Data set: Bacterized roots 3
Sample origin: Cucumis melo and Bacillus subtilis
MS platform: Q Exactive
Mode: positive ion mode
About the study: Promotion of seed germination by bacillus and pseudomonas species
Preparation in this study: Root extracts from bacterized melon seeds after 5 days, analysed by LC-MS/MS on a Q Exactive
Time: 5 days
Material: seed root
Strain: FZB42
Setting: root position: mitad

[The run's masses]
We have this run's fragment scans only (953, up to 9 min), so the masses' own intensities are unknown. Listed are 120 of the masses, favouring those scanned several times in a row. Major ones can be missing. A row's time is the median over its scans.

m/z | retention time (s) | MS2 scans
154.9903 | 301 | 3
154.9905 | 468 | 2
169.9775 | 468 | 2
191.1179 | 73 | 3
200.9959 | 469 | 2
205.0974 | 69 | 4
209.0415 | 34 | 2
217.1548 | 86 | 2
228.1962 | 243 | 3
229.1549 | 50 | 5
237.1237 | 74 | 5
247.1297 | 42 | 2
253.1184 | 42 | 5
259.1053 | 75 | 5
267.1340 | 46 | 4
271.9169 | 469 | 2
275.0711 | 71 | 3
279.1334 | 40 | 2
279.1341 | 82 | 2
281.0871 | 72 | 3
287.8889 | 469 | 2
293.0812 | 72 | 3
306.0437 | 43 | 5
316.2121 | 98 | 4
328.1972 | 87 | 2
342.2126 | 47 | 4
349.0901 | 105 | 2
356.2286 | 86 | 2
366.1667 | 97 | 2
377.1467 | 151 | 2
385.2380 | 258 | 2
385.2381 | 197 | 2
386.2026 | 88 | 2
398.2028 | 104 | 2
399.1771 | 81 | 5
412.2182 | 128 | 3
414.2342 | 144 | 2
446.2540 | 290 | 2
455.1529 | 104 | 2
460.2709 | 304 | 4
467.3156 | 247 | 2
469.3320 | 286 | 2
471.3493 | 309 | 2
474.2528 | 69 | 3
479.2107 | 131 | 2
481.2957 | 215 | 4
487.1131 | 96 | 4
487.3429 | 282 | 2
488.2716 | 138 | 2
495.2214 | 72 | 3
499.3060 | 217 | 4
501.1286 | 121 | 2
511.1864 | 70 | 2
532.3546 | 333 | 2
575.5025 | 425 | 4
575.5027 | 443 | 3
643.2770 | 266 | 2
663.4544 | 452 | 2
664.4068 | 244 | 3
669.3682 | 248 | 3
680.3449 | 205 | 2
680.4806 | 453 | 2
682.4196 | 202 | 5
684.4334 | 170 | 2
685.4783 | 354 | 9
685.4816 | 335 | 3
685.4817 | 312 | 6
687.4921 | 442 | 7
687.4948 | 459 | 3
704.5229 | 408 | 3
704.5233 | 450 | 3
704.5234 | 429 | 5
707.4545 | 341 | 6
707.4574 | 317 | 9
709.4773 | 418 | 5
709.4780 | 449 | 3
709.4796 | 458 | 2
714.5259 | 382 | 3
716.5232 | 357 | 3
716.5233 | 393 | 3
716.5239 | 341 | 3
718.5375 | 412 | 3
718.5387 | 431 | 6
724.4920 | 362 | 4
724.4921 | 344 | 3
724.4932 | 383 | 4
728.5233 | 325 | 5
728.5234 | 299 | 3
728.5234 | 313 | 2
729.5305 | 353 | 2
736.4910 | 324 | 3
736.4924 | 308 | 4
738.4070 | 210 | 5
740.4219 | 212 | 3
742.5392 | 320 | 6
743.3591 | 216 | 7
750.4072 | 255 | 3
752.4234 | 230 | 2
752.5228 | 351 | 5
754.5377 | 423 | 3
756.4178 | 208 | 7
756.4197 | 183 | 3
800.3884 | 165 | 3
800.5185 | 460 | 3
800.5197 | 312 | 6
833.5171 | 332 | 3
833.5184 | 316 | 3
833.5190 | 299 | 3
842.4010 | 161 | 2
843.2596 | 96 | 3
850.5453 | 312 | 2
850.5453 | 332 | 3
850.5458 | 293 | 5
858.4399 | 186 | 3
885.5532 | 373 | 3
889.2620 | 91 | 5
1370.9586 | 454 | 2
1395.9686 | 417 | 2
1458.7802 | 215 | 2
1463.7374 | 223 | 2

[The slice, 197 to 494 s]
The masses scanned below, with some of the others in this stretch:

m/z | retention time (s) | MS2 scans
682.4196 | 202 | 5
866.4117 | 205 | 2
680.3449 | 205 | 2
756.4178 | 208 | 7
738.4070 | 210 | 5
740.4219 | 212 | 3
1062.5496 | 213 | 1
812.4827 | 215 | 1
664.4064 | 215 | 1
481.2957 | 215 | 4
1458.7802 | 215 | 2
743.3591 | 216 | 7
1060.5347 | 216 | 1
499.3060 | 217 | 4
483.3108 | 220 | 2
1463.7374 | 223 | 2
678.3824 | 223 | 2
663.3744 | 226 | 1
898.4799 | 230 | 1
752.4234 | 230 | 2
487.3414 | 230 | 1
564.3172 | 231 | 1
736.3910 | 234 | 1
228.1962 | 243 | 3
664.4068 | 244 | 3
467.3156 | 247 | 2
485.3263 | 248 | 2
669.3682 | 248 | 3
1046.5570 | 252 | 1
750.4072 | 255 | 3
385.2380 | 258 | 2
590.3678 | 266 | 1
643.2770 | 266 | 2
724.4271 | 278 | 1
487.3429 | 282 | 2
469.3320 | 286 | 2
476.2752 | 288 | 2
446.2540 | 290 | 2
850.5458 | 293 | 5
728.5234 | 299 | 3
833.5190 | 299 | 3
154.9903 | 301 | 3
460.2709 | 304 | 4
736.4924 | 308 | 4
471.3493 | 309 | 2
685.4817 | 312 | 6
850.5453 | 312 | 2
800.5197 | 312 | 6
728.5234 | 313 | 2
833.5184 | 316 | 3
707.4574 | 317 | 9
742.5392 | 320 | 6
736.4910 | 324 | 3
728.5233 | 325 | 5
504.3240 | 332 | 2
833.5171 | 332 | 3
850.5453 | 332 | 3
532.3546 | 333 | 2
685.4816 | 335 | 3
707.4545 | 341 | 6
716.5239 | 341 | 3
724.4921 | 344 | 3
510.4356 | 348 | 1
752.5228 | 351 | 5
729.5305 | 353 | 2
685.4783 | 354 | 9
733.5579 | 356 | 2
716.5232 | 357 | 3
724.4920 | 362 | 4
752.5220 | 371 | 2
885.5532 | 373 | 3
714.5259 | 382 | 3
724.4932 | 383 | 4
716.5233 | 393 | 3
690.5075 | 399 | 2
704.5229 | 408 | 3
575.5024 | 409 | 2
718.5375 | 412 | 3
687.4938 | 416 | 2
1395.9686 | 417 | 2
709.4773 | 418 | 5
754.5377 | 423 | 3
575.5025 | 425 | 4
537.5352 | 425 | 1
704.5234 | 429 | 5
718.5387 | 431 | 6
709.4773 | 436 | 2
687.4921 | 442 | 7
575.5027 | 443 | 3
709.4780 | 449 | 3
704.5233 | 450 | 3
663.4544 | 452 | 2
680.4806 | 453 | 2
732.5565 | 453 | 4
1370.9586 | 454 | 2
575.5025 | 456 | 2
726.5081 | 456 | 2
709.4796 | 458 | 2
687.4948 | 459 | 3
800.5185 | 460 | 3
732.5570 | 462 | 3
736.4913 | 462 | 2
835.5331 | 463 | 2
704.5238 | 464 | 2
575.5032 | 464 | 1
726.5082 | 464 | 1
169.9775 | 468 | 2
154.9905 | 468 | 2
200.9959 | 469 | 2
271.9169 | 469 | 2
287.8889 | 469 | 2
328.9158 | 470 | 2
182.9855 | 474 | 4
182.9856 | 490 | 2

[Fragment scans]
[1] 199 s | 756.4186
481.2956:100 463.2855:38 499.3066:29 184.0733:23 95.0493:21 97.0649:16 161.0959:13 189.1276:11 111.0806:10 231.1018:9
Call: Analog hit: Cucurbitacin B 2-O-beta-D-glucoside | CC(=O)OC(C)(C)C=CC(=O)C(C)(O)C1C(O)CC2(C)C3CC=C4C(CC(OC5OC(CO)C(O)C(O)C5O)C(=O)C4(C)C)C3(C)C(=O)CC12C | [M+NH4]+ | delta +18.0106 | +H2O. That gives C38H62NO14+. Treat the relationship as a lead only.
Annotated peaks: 95.0493 = C6H7O+ | 97.0649 = C6H9O+ | 111.0806 = C7H11O+ | 161.0959 = C11H13O+ | 189.1276 = C13H17O+ | 231.1018 = C14H15O3+ | 499.3066 = C30H43O6+

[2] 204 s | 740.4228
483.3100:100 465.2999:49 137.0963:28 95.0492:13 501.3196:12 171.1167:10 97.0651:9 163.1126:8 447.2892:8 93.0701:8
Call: Ion C38H62NO13+, likely [M+NH4]+ of C38H58O13; structure open. Estimated probability 0.94. Likely class: Steroids and steroid derivatives.
Candidates for C38H58O13 [M+NH4]+, with the chance of each: 0.20 CC(=O)OC(C)(C)C=CC(=O)C(C)(O)C1C(O)CC2(C)C3CC=C4C(CC(OC5OC(CO)C(O)C(O)C5O)C(O)C4(C)C)C3(C)C(=O)CC12C | 0.80 other
Annotated peaks: 93.0701 = C7H9+ | 95.0492 = C6H7O+ | 97.0651 = C6H9O+ | 137.0963 = C9H13O+ | 163.1126 = C11H15O+ | 171.1167 = C13H15+ | 483.3100 = C30H43O5+ | 501.3196 = C30H45O6+

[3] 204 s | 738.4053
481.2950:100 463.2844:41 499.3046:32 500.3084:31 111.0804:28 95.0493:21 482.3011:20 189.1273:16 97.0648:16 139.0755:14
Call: The ion is C38H60NO13+. Estimated probability 1.00. Likely class: Steroids and steroid derivatives.
Annotated peaks: 95.0493 = C6H7O+ | 97.0648 = C6H9O+ | 111.0804 = C7H11O+ | 139.0755 = C8H11O2+ | 189.1273 = C13H17O+ | 481.2950 = C30H41O5+ | 499.3046 = C30H43O6+ | 500.3084 = C22H46NO11+

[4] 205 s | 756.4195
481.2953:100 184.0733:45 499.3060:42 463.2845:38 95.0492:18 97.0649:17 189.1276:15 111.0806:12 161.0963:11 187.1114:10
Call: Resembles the [M+NH4]+ spectrum of Cucurbitacin B 2-O-beta-D-glucoside (CC(=O)OC(C)(C)C=CC(=O)C(C)(O)C1C(O)CC2(C)C3CC=C4C(CC(OC5OC(CO)C(O)C(O)C5O)C(=O)C4(C)C)C3(C)C(=O)CC12C, m/z 738.4059); the precursor differs by +H2O. That gives C38H62NO14+. The formula is firmer than the structure.
Annotated peaks: 95.0492 = C6H7O+ | 97.0649 = C6H9O+ | 111.0806 = C7H11O+ | 161.0963 = C11H13O+ | 187.1114 = C13H15O+ | 189.1276 = C13H17O+ | 499.3060 = C30H43O6+

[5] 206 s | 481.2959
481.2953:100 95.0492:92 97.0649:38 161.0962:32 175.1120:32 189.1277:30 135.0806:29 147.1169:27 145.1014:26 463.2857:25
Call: The ion is C30H41O5+. Estimated probability 1.00. Likely class: Steroids and steroid derivatives.
Annotated peaks: 95.0492 = C6H7O+ | 97.0649 = C6H9O+ | 135.0806 = C9H11O+ | 145.1014 = C11H13+ | 147.1169 = C11H15+ | 161.0962 = C11H13O+ | 175.1120 = C12H15O+ | 189.1277 = C13H17O+ | 463.2857 = C30H39O4+ loss of H2O | 481.2953 = C30H41O5+ (precursor)

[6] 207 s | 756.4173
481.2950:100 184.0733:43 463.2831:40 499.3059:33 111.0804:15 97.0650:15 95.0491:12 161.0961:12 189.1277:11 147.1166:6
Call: Formula only (level 4): ion C38H62NO14+; adduct uncertain.
Annotated peaks: 95.0491 = C6H7O+ | 97.0650 = C6H9O+ | 111.0804 = C7H11O+ | 147.1166 = C11H15+ | 161.0961 = C11H13O+ | 189.1277 = C13H17O+ | 499.3059 = C30H43O6+

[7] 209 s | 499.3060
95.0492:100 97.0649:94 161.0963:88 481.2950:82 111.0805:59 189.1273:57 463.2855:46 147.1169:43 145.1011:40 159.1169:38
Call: The ion is C30H43O6+. Estimated probability 1.00. Likely class: Steroids and steroid derivatives.
Annotated peaks: 95.0492 = C6H7O+ | 97.0649 = C6H9O+ | 111.0805 = C7H11O+ | 145.1011 = C11H13+ | 147.1169 = C11H15+ | 159.1169 = C12H15+ | 161.0963 = C11H13O+ | 189.1273 = C13H17O+ | 463.2855 = C30H39O4+ loss of 2 H2O | 481.2950 = C30H41O5+ loss of H2O

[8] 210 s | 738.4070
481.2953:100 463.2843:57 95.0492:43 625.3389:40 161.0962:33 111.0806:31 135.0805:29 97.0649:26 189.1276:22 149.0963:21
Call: Tentative: Cucurbitacin B 2-O-beta-D-glucoside (C38H56O13, [M+NH4]+), CC(=O)OC(C)(C)C=CC(=O)C(C)(O)C1C(O)CC2(C)C3CC=C4C(CC(OC5OC(CO)C(O)C(O)C5O)C(=O)C4(C)C)C3(C)C(=O)CC12C, or a close isomer. (Steroids and steroid derivatives).
Annotated peaks: 95.0492 = C6H7O+ | 97.0649 = C6H9O+ | 111.0806 = C7H11O+ | 135.0805 = C9H11O+ | 149.0963 = C10H13O+ | 161.0962 = C11H13O+ | 189.1276 = C13H17O+ | 481.2953 = C30H41O5+

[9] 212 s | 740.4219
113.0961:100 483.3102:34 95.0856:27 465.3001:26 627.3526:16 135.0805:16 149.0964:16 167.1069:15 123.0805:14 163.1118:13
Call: Ion C38H62NO13+, likely [M+NH4]+ of C38H58O13; structure open. Estimated probability 0.96. Likely class: Steroids and steroid derivatives.
Candidates for C38H58O13 [M+NH4]+, with the chance of each: 0.26 Arvenin II, CC(=O)OC(C)(C)CCC(=O)C(C)(O)C1C(O)CC2(C)C3CC=C4C(CC(OC5OC(CO)C(O)C(O)C5O)C(=O)C4(C)C)C3(C)C(=O)CC12C | 0.74 other
Annotated peaks: 95.0856 = C7H11+ | 113.0961 = C7H13O+ | 123.0805 = C8H11O+ | 135.0805 = C9H11O+ | 149.0964 = C10H13O+ | 163.1118 = C11H15O+ | 167.1069 = C10H15O2+ | 483.3102 = C30H43O5+ | 627.3526 = C36H51O9+

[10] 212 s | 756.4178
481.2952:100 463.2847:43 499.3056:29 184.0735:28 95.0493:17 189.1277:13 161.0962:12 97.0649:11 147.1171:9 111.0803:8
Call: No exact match. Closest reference: Cucurbitacin B 2-O-beta-D-glucoside, CC(=O)OC(C)(C)C=CC(=O)C(C)(O)C1C(O)CC2(C)C3CC=C4C(CC(OC5OC(CO)C(O)C(O)C5O)C(=O)C4(C)C)C3(C)C(=O)CC12C ([M+NH4]+ 738.4059), shifted by +18.0106 (+H2O). Ion formula C38H62NO14+. The formula is firmer than the structure.
Annotated peaks: 95.0493 = C6H7O+ | 97.0649 = C6H9O+ | 111.0803 = C7H11O+ | 147.1171 = C11H15+ | 161.0962 = C11H13O+ | 189.1277 = C13H17O+ | 499.3056 = C30H43O6+

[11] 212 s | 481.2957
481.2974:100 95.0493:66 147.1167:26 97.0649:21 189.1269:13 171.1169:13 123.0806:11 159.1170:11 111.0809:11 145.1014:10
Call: The ion is C30H41O5+. Estimated probability 1.00. Likely class: Steroids and steroid derivatives.
Annotated peaks: 95.0493 = C6H7O+ | 97.0649 = C6H9O+ | 111.0809 = C7H11O+ | 123.0806 = C8H11O+ | 145.1014 = C11H13+ | 147.1167 = C11H15+ | 159.1170 = C12H15+ | 171.1169 = C13H15+ | 189.1269 = C13H17O+ | 481.2974 = C30H41O5+ (precursor)

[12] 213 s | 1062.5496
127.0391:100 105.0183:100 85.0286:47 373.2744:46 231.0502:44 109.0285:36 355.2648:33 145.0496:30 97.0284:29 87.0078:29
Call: Ion C51H84NO22+, likely [M+NH4]+ of C51H80O22; structure open. Estimated probability 0.98. Likely class: Prenol lipids.
Annotated peaks: 85.0286 = C4H5O2+ | 87.0078 = C3H3O3+ | 97.0284 = C5H5O2+ | 105.0183 = C3H5O4+ | 109.0285 = C6H5O2+ | 127.0391 = C6H7O3+ | 145.0496 = C6H9O4+ | 231.0502 = C9H11O7+ | 355.2648 = C24H35O2+ | 373.2744 = C24H37O3+

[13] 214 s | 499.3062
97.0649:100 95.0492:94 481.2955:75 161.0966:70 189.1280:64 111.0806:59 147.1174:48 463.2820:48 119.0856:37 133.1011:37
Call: The ion is C30H43O6+. Estimated probability 1.00. Likely class: Steroids and steroid derivatives.
Annotated peaks: 95.0492 = C6H7O+ | 97.0649 = C6H9O+ | 111.0806 = C7H11O+ | 119.0856 = C9H11+ | 133.1011 = C10H13+ | 147.1174 = C11H15+ | 161.0966 = C11H13O+ | 189.1280 = C13H17O+ | 481.2955 = C30H41O5+ loss of H2O

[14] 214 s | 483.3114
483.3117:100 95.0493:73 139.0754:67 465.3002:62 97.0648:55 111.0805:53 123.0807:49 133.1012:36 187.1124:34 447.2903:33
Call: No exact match. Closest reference: Cucurbitacin D, CC(C)(O)C=CC(=O)C(C)(O)C1C(O)CC2(C)C3CC=C4C(CC(O)C(=O)C4(C)C)C3(C)C(=O)CC12C ([M+H-2H2O]+ 481.2949), shifted by +2.0157 (+H2). That gives C30H43O5+. The formula is firmer than the structure.
Annotated peaks: 95.0493 = C6H7O+ | 97.0648 = C6H9O+ | 111.0805 = C7H11O+ | 123.0807 = C8H11O+ | 133.1012 = C10H13+ | 139.0754 = C8H11O2+ | 187.1124 = C13H15O+ | 447.2903 = C30H39O3+ loss of 2 H2O | 465.3002 = C30H41O4+ loss of H2O | 483.3117 = C30H43O5+ (precursor)

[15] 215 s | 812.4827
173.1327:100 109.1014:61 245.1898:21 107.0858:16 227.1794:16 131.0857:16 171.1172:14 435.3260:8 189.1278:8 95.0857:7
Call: Ion C42H70NO14+, likely [M+NH4]+ of C42H66O14; structure open. Estimated probability 0.91.
Annotated peaks: 95.0857 = C7H11+ | 107.0858 = C8H11+ | 109.1014 = C8H13+ | 131.0857 = C10H11+ | 171.1172 = C13H15+ | 173.1327 = C13H17+ | 189.1278 = C13H17O+ | 227.1794 = C17H23+ | 245.1898 = C17H25O+ | 435.3260 = C30H43O2+

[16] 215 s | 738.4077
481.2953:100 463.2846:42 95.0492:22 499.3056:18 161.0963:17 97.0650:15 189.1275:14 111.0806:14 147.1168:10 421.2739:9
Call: [M+NH4]+, C38H56O13, CC(=O)OC(C)(C)C=CC(=O)C(C)(O)C1C(O)CC2(C)C3CC=C4C(CC(OC5OC(CO)C(O)C(O)C5O)C(=O)C4(C)C)C3(C)C(=O)CC12C, Cucurbitacin B 2-O-beta-D-glucoside [level 2] No standard was run, so an isomer is possible. Compound class: Steroids and steroid derivatives.
Annotated peaks: 95.0492 = C6H7O+ | 97.0650 = C6H9O+ | 111.0806 = C7H11O+ | 147.1168 = C11H15+ | 161.0963 = C11H13O+ | 189.1275 = C13H17O+ | 421.2739 = C28H37O3+ | 481.2953 = C30H41O5+

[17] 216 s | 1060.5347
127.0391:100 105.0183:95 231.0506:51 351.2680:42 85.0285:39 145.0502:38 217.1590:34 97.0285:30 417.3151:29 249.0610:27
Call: Ion C51H82NO22+, likely [M+NH4]+ of C51H78O22; structure open. Estimated probability 0.92.
Annotated peaks: 85.0285 = C4H5O2+ | 97.0285 = C5H5O2+ | 105.0183 = C3H5O4+ | 127.0391 = C6H7O3+ | 145.0502 = C6H9O4+ | 217.1590 = C15H21O+ | 231.0506 = C9H11O7+ | 249.0610 = C9H13O8+ | 351.2680 = C25H35O+ | 417.3151 = C30H41O+

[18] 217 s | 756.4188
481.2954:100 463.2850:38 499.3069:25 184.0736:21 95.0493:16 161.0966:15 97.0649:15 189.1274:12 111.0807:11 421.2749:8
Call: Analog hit: Cucurbitacin B 2-O-beta-D-glucoside | CC(=O)OC(C)(C)C=CC(=O)C(C)(O)C1C(O)CC2(C)C3CC=C4C(CC(OC5OC(CO)C(O)C(O)C5O)C(=O)C4(C)C)C3(C)C(=O)CC12C | [M+NH4]+ | delta +18.0106 | +H2O. Ion formula C38H62NO14+. Treat the relationship as a lead only.
Annotated peaks: 95.0493 = C6H7O+ | 97.0649 = C6H9O+ | 111.0807 = C7H11O+ | 161.0966 = C11H13O+ | 189.1274 = C13H17O+ | 499.3069 = C30H43O6+

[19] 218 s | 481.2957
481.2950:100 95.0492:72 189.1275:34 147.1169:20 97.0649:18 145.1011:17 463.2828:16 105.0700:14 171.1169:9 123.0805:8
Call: The ion is C30H41O5+. Estimated probability 1.00. Likely class: Steroids and steroid derivatives.
Annotated peaks: 95.0492 = C6H7O+ | 97.0649 = C6H9O+ | 105.0700 = C8H9+ | 123.0805 = C8H11O+ | 145.1011 = C11H13+ | 147.1169 = C11H15+ | 171.1169 = C13H15+ | 189.1275 = C13H17O+ | 463.2828 = C30H39O4+ loss of H2O | 481.2950 = C30H41O5+ (precursor)

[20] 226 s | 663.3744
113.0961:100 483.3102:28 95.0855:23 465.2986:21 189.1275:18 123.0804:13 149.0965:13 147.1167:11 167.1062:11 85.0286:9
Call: The ion is C36H55O11+. Estimated probability 0.99. Likely class: Steroids and steroid derivatives.
Annotated peaks: 85.0286 = C4H5O2+ | 95.0855 = C7H11+ | 113.0961 = C7H13O+ | 123.0804 = C8H11O+ | 147.1167 = C11H15+ | 149.0965 = C10H13O+ | 167.1062 = C10H15O2+ | 189.1275 = C13H17O+ | 465.2986 = C30H41O4+ | 483.3102 = C30H43O5+

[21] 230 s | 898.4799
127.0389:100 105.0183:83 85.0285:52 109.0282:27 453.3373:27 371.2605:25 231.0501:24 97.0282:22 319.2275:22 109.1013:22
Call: The ion is C45H72NO17+. Estimated probability 0.92.
Annotated peaks: 85.0285 = C4H5O2+ | 97.0282 = C5H5O2+ | 105.0183 = C3H5O4+ | 109.0282 = C6H5O2+ | 109.1013 = C8H13+ | 127.0389 = C6H7O3+ | 231.0501 = C9H11O7+ | 319.2275 = C20H31O3+ | 371.2605 = C27H33N+• | 453.3373 = C30H45O3+

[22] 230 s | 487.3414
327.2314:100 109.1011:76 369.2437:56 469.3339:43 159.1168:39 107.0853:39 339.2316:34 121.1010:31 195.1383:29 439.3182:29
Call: The ion is C30H47O5+. Estimated probability 1.00.
Annotated peaks: 107.0853 = C8H11+ | 109.1011 = C8H13+ | 121.1010 = C9H13+ | 159.1168 = C12H15+ | 195.1383 = C12H19O2+ | 327.2314 = C22H31O2+ | 339.2316 = C23H31O2+ | 369.2437 = C24H33O3+

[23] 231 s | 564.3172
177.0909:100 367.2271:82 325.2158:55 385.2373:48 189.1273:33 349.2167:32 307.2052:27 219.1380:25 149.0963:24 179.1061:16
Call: Ion C30H46NO9+, likely [M+NH4]+ of C30H42O9; structure open. Estimated probability 0.92.
Annotated peaks: 149.0963 = C10H13O+ | 177.0909 = C11H13O2+ | 179.1061 = C11H15O2+ | 189.1273 = C13H17O+ | 219.1380 = C14H19O2+ | 307.2052 = C22H27O+ | 325.2158 = C22H29O2+ | 367.2271 = C24H31O3+ | 385.2373 = C24H33O4+

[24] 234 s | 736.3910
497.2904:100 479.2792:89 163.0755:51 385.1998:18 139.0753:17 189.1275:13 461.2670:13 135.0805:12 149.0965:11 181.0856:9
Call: Ion C38H58NO13+, likely [M+NH4]+ of C38H54O13; structure open. Estimated probability 0.99. Likely class: Steroids and steroid derivatives.
Annotated peaks: 135.0805 = C9H11O+ | 139.0753 = C8H11O2+ | 149.0965 = C10H13O+ | 163.0755 = C10H11O2+ | 181.0856 = C10H13O3+ | 189.1275 = C13H17O+ | 385.1998 = C23H29O5+ | 479.2792 = C30H39O5+ | 497.2904 = C30H41O6+

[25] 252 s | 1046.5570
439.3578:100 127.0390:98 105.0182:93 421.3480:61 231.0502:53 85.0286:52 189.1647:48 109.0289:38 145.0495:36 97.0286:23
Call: Ion C51H84NO21+, likely [M+NH4]+ of C51H80O21; structure open. Estimated probability 0.99.
Annotated peaks: 85.0286 = C4H5O2+ | 97.0286 = C5H5O2+ | 105.0182 = C3H5O4+ | 109.0289 = C6H5O2+ | 127.0390 = C6H7O3+ | 145.0495 = C6H9O4+ | 189.1647 = C14H21+ | 231.0502 = C9H11O7+ | 421.3480 = C30H45O+ | 439.3578 = C30H47O2+

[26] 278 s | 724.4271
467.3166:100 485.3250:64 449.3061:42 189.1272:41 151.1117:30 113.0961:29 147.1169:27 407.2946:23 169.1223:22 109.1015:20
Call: Ion C38H62NO12+, likely [M+NH4]+ of C38H58O12; structure open. Estimated probability 0.99. Likely class: Steroids and steroid derivatives.
Annotated peaks: 109.1015 = C8H13+ | 113.0961 = C7H13O+ | 147.1169 = C11H15+ | 151.1117 = C10H15O+ | 169.1223 = C10H17O2+ | 189.1272 = C13H17O+ | 407.2946 = C28H39O2+ | 467.3166 = C30H43O4+ | 485.3250 = C30H45O5+

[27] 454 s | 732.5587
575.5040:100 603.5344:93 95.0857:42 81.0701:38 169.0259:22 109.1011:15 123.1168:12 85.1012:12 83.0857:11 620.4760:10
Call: Ion C40H79NO8P+, likely [M+NH4]+ of C40H75O8P; structure open. Estimated probability 0.98. Likely class: Glycerophospholipids.
Annotated peaks: 81.0701 = C6H9+ | 83.0857 = C6H11+ | 85.1012 = C6H13+ | 95.0857 = C7H11+ | 109.1011 = C8H13+ | 123.1168 = C9H15+ | 169.0259 = C4H10O5P+ | 575.5040 = C37H67O4+ | 603.5344 = C39H71O4+

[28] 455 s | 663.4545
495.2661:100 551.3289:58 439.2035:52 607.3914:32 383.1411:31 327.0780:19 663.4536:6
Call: [M+H]+ of Tris(2,4-di-tert-butylphenyl)phosphate (C42H63O4P); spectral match. CC(C)(C)c1ccc(OP(=O)(Oc2ccc(C(C)(C)C)cc2C(C)(C)C)Oc2ccc(C(C)(C)C)cc2C(C)(C)C)c(C(C)(C)C)c1. Class: Organic acids and derivatives > Organic phosphoric acids and derivatives.
Annotated peaks: 383.1411 = C22H24O4P+ | 439.2035 = C26H32O4P+ | 495.2661 = C30H40O4P+ | 551.3289 = C34H48O4P+ | 607.3914 = C38H56O4P+ loss of C4H8 | 663.4536 = C42H64O4P+ (precursor)

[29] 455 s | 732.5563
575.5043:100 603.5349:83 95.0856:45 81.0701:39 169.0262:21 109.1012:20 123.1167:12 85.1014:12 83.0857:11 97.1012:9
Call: Ion C40H79NO8P+, likely [M+NH4]+ of C40H75O8P; structure open. Estimated probability 0.98. Likely class: Glycerophospholipids.
Annotated peaks: 81.0701 = C6H9+ | 83.0857 = C6H11+ | 85.1014 = C6H13+ | 95.0856 = C7H11+ | 97.1012 = C7H13+ | 109.1012 = C8H13+ | 123.1167 = C9H15+ | 169.0262 = C4H10O5P+ | 575.5043 = C37H67O4+ | 603.5349 = C39H71O4+

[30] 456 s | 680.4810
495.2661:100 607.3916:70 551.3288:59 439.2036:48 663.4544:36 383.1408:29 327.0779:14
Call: Appears at about the same time as scan 28, and together they fit one molecule, C42H63O4P, as [M+H]+ there and [M+NH4]+ here. Likely Tris(2,4-di-tert-butylphenyl)phosphate, CC(C)(C)c1ccc(OP(=O)(Oc2ccc(C(C)(C)C)cc2C(C)(C)C)Oc2ccc(C(C)(C)C)cc2C(C)(C)C)c(C(C)(C)C)c1 (C42H63O4P, [M+NH4]+). Estimated probability 0.84. Likely class: Organic phosphoric acids and derivatives.
Candidates for C42H63O4P [M+NH4]+, with the chance of each: 0.84 Tris(2,4-di-tert-butylphenyl)phosphate, CC(C)(C)c1ccc(OP(=O)(Oc2ccc(C(C)(C)C)cc2C(C)(C)C)Oc2ccc(C(C)(C)C)cc2C(C)(C)C)c(C(C)(C)C)c1 | 0.16 other
Annotated peaks: 327.0779 = C18H16O4P+ | 383.1408 = C22H24O4P+ | 439.2036 = C26H32O4P+ | 495.2661 = C30H40O4P+ | 551.3288 = C34H48O4P+ | 607.3916 = C38H56O4P+ loss of C4H11N | 663.4544 = C42H64O4P+ loss of NH3

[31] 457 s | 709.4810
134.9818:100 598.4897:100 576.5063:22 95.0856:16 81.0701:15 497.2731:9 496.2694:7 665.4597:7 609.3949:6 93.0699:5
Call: Ion C38H71NaO8P+, likely [M+Na]+ of C38H71O8P; structure open. Estimated probability 0.85. Likely class: Glycerophospholipids. A better scan would help confirm this.
Annotated peaks: 81.0701 = C6H9+ | 93.0699 = C7H9+ | 95.0856 = C7H11+ | 134.9818 = CH5NaO4P+

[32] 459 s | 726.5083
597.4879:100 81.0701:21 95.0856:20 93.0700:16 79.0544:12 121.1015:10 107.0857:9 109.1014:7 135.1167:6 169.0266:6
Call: [M+NH4]+ of C40H69O8P; a weak lead is CCC=CCC=CCC=CCCCCCCCC(=O)OC(COC(=O)CCCCCCCC=CCC=CCCCCC)COP(=O)(O)OC or something close to it. Estimated probability 0.66. Likely class: Glycerophospholipids.
Annotated peaks: 79.0544 = C6H7+ | 81.0701 = C6H9+ | 93.0700 = C7H9+ | 95.0856 = C7H11+ | 107.0857 = C8H11+ | 109.1014 = C8H13+ | 121.1015 = C9H13+ | 135.1167 = C10H15+ | 169.0266 = C4H10O5P+

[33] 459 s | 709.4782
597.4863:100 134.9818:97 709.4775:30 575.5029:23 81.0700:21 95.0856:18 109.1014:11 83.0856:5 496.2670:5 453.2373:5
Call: Ion C38H71NaO8P+, likely [M+Na]+ of C38H71O8P; structure open. Estimated probability 0.99. Likely class: Glycerophospholipids.
Annotated peaks: 81.0700 = C6H9+ | 83.0856 = C6H11+ | 95.0856 = C7H11+ | 109.1014 = C8H13+ | 134.9818 = CH5NaO4P+ | 453.2373 = C22H39NaO6P+ | 709.4775 = C38H71NaO8P+ (precursor)

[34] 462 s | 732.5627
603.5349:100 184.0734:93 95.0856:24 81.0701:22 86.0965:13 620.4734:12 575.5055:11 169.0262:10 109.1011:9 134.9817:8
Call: Fragments with one fitting formula: 109.1011 C8H13+, 95.0856 C7H11+, 86.0965 C5H12N+, 81.0701 C6H9+.

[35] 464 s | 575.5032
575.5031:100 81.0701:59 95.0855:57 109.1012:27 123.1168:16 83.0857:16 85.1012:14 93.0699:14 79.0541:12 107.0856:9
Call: Formula candidates: C37H67O4+ 0.89. Under C37H67O4+: fragment formulas: 123.1168 C9H15+, 109.1012 C8H13+, 107.0856 C8H11+, 95.0855 C7H11+, 93.0699 C7H9+, 85.1012 C6H13+, 83.0857 C6H11+, 81.0701 C6H9+, 79.0541 C6H7+.

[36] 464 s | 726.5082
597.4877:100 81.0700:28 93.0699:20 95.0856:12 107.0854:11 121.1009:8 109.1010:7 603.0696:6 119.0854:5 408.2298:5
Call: Tentative composition C38H74NNaO8P+. Another ion of the same compound would help confirm this. Estimated probability 0.84.
Annotated peaks: 81.0700 = C6H9+ | 93.0699 = C7H9+ | 95.0856 = C7H11+ | 107.0854 = C8H11+ | 109.1010 = C8H13+ | 119.0854 = C9H11+ | 121.1009 = C9H13+

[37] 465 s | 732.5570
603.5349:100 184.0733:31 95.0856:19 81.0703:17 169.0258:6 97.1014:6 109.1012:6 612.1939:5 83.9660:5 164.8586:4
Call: Fragments with one fitting formula: 109.1012 C8H13+, 97.1014 C7H13+, 95.0856 C7H11+, 81.0703 C6H9+. Formula candidates: C47H74NO5+ 0.45; C40H79NO8P+ 0.34.

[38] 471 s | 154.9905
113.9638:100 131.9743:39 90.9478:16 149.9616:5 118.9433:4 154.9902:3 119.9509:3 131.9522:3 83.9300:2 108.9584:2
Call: Reads as inorganic or metal-containing ion. Estimated probability 0.80.

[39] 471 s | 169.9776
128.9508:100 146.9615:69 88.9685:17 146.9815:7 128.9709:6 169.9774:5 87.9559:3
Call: Reads as inorganic or metal-containing ion. Estimated probability 0.80.

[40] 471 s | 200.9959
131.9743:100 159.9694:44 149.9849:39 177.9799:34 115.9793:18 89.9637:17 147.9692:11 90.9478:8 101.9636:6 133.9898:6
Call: Reads as inorganic or metal-containing ion. Estimated probability 0.80.

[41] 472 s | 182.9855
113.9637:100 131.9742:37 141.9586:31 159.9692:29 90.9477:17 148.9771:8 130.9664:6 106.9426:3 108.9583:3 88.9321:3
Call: Reads as inorganic or metal-containing ion. Estimated probability 0.80.

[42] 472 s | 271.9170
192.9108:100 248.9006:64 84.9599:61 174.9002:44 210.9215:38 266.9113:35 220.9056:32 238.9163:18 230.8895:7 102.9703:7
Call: Reads as inorganic or metal-containing ion. Estimated probability 0.80.

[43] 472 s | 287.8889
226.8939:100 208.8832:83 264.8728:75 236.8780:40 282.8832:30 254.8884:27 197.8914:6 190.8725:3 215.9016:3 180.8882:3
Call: Reads as inorganic or metal-containing ion. Estimated probability 0.80.

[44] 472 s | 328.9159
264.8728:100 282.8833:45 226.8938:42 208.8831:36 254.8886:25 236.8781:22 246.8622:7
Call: Reads as inorganic or metal-containing ion. Estimated probability 0.80.

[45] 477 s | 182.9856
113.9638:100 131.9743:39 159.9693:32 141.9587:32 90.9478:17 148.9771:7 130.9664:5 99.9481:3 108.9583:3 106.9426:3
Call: Reads as inorganic or metal-containing ion. Estimated probability 0.80.

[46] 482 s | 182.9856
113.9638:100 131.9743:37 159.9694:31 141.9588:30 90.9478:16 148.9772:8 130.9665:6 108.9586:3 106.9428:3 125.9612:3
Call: Reads as inorganic or metal-containing ion. Estimated probability 0.80.

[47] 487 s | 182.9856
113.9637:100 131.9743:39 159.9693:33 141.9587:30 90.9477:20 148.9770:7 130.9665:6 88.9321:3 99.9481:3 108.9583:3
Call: Reads as inorganic or metal-containing ion. Estimated probability 0.80.

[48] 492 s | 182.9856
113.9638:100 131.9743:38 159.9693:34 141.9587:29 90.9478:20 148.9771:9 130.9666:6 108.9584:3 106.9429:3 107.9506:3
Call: Reads as inorganic or metal-containing ion. Estimated probability 0.80.

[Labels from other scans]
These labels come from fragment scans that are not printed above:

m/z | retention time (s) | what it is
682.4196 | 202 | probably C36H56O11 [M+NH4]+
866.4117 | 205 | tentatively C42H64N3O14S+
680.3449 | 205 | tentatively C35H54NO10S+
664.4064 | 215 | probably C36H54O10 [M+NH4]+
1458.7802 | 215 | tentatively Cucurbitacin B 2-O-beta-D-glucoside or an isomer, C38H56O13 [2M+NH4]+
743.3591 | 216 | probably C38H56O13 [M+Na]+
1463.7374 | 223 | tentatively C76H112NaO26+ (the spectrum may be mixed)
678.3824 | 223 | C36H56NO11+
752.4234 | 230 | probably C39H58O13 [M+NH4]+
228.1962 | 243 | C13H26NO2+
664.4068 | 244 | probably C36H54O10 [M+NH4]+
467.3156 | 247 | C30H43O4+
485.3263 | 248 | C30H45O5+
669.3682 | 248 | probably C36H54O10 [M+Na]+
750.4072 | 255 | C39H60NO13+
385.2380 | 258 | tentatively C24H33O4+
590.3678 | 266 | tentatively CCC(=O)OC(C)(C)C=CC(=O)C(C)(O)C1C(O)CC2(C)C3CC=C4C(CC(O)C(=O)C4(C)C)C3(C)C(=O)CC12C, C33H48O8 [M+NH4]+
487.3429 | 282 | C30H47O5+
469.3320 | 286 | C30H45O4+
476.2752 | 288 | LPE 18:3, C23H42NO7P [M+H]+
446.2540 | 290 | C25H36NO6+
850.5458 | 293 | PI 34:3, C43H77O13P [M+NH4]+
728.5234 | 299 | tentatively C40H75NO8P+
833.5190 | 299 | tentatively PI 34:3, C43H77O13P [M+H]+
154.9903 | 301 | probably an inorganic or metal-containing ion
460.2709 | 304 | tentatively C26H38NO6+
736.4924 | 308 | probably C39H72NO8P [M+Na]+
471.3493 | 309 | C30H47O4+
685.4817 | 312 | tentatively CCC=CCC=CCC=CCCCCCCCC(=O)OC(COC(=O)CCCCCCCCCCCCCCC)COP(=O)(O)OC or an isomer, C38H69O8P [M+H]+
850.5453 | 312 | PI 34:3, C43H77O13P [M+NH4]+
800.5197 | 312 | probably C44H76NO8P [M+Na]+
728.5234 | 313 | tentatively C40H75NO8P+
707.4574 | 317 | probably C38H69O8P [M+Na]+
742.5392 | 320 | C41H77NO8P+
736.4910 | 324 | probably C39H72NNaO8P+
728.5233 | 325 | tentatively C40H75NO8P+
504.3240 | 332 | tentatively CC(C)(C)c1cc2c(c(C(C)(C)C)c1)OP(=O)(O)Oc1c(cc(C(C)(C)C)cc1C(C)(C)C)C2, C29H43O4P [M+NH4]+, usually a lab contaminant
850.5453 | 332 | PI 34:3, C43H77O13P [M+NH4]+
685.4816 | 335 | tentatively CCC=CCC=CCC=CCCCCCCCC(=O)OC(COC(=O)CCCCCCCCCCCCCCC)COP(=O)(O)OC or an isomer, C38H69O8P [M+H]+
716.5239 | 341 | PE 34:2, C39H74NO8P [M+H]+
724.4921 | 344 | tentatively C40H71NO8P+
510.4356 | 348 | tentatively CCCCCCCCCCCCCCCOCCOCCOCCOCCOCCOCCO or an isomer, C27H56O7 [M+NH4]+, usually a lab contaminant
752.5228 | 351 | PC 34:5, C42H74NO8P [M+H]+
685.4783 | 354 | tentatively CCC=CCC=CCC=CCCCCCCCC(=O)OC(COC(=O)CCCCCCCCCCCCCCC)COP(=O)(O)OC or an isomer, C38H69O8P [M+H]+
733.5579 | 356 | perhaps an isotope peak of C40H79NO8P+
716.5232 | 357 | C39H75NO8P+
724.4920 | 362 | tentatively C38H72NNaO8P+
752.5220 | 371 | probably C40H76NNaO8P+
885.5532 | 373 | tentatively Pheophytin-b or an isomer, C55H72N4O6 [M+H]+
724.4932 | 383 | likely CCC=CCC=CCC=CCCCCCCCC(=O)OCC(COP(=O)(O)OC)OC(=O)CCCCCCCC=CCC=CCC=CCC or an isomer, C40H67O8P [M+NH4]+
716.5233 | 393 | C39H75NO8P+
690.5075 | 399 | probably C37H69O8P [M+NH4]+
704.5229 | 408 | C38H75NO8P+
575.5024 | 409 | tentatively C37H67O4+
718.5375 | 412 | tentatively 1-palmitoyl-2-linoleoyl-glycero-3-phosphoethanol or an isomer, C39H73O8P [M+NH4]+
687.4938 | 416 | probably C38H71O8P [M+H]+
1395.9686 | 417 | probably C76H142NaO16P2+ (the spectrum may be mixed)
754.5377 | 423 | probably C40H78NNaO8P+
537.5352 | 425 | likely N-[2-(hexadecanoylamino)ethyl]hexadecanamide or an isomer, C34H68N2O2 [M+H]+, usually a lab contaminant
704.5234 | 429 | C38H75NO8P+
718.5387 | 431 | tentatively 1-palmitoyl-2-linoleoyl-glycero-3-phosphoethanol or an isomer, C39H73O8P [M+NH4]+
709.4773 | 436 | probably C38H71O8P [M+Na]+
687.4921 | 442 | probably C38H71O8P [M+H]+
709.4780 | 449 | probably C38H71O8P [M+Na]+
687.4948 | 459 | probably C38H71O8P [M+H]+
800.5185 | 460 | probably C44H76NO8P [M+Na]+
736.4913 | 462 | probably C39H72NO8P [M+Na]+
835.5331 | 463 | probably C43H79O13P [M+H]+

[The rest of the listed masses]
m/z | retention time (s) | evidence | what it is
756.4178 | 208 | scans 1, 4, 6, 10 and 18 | C38H62NO14+
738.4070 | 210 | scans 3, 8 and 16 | putatively Cucurbitacin B 2-O-beta-D-glucoside or an isomer, C38H56O13 [M+NH4]+
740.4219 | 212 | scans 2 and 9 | probably C38H58O13 [M+NH4]+
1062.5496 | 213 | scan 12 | probably C51H80O22 [M+NH4]+
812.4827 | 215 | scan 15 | probably C42H66O14 [M+NH4]+
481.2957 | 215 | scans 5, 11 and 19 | C30H41O5+
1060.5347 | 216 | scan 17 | probably C51H78O22 [M+NH4]+
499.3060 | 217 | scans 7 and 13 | C30H43O6+
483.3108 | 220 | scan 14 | C30H43O5+
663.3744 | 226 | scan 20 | C36H55O11+
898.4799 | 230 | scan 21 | C45H72NO17+
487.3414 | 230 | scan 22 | C30H47O5+
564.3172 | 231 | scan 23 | probably C30H42O9 [M+NH4]+
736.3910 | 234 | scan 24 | probably C38H54O13 [M+NH4]+
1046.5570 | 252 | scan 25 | probably C51H80O21 [M+NH4]+
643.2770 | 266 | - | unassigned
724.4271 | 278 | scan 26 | probably C38H58O12 [M+NH4]+
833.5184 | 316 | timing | probably [M+H]+ of the molecule that gives 850.5453 (PI 34:3)
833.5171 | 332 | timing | probably [M+H]+ of the molecule that gives 850.5453 (PI 34:3)
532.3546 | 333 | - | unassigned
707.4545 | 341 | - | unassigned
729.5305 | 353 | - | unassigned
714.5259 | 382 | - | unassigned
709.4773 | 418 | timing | probably [M+Na]+ of the molecule that gives 687.4938 (C38H71O8P)
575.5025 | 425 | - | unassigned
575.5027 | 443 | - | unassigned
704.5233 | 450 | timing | probably [M+NH4]+ of the molecule that gives 709.4780 (C38H71O8P)
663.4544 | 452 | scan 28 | putatively Tris(2,4-di-tert-butylphenyl)phosphate, C42H63O4P [M+H]+, usually a lab contaminant
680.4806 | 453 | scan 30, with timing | probably [M+NH4]+ of the molecule that gives 663.4544 (putatively Tris(2,4-di-tert-butylphenyl)phosphate), usually a lab contaminant
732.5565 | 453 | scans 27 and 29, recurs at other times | probably C40H75O8P [M+NH4]+ (perhaps background, or a peak's tail)
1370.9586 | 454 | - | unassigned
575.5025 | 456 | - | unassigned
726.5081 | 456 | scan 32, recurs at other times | tentatively CCC=CCC=CCC=CCCCCCCCC(=O)OC(COC(=O)CCCCCCCC=CCC=CCCCCC)COP(=O)(O)OC or an isomer, C40H69O8P [M+NH4]+ (perhaps background, or a peak's tail)
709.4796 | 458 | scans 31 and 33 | probably C38H71O8P [M+Na]+
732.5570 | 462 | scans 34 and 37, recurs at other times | unassigned (perhaps background, or a peak's tail)
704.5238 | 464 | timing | probably [M+NH4]+ of the molecule that gives 687.4948 (C38H71O8P)
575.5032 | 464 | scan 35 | unassigned
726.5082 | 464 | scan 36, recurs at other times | tentatively C38H74NNaO8P+ (perhaps background, or a peak's tail)
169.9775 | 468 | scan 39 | probably an inorganic or metal-containing ion
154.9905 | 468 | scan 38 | probably an inorganic or metal-containing ion
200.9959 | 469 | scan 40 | probably an inorganic or metal-containing ion
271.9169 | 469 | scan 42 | probably an inorganic or metal-containing ion
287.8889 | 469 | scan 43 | probably an inorganic or metal-containing ion
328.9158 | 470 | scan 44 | probably an inorganic or metal-containing ion
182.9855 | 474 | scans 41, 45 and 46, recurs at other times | probably an inorganic or metal-containing ion (perhaps background, or a peak's tail)
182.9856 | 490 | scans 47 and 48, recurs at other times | probably an inorganic or metal-containing ion (perhaps background, or a peak's tail)

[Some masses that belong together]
- At 312 s, 2 masses probably come from one molecule, PI 34:3 (C43H77O13P): 850.5453 [M+NH4]+ and 833.5184 [M+H]+.
- At 332 s, 2 masses probably come from one molecule, PI 34:3 (C43H77O13P): 850.5453 [M+NH4]+ and 833.5171 [M+H]+.
- At 416 s, 2 masses probably come from one molecule, C38H71O8P: 687.4938 [M+H]+ and 709.4773 [M+Na]+.
- At 449 s, 2 masses probably come from one molecule, C38H71O8P: 709.4780 [M+Na]+ and 704.5233 [M+NH4]+.
- At 452 s, 2 masses probably come from one molecule, putatively Tris(2,4-di-tert-butylphenyl)phosphate (C42H63O4P), usually a lab contaminant: 663.4544 [M+H]+ and 680.4806 [M+NH4]+.
- At 459 s, 2 masses probably come from one molecule, C38H71O8P: 687.4948 [M+H]+ and 704.5238 [M+NH4]+.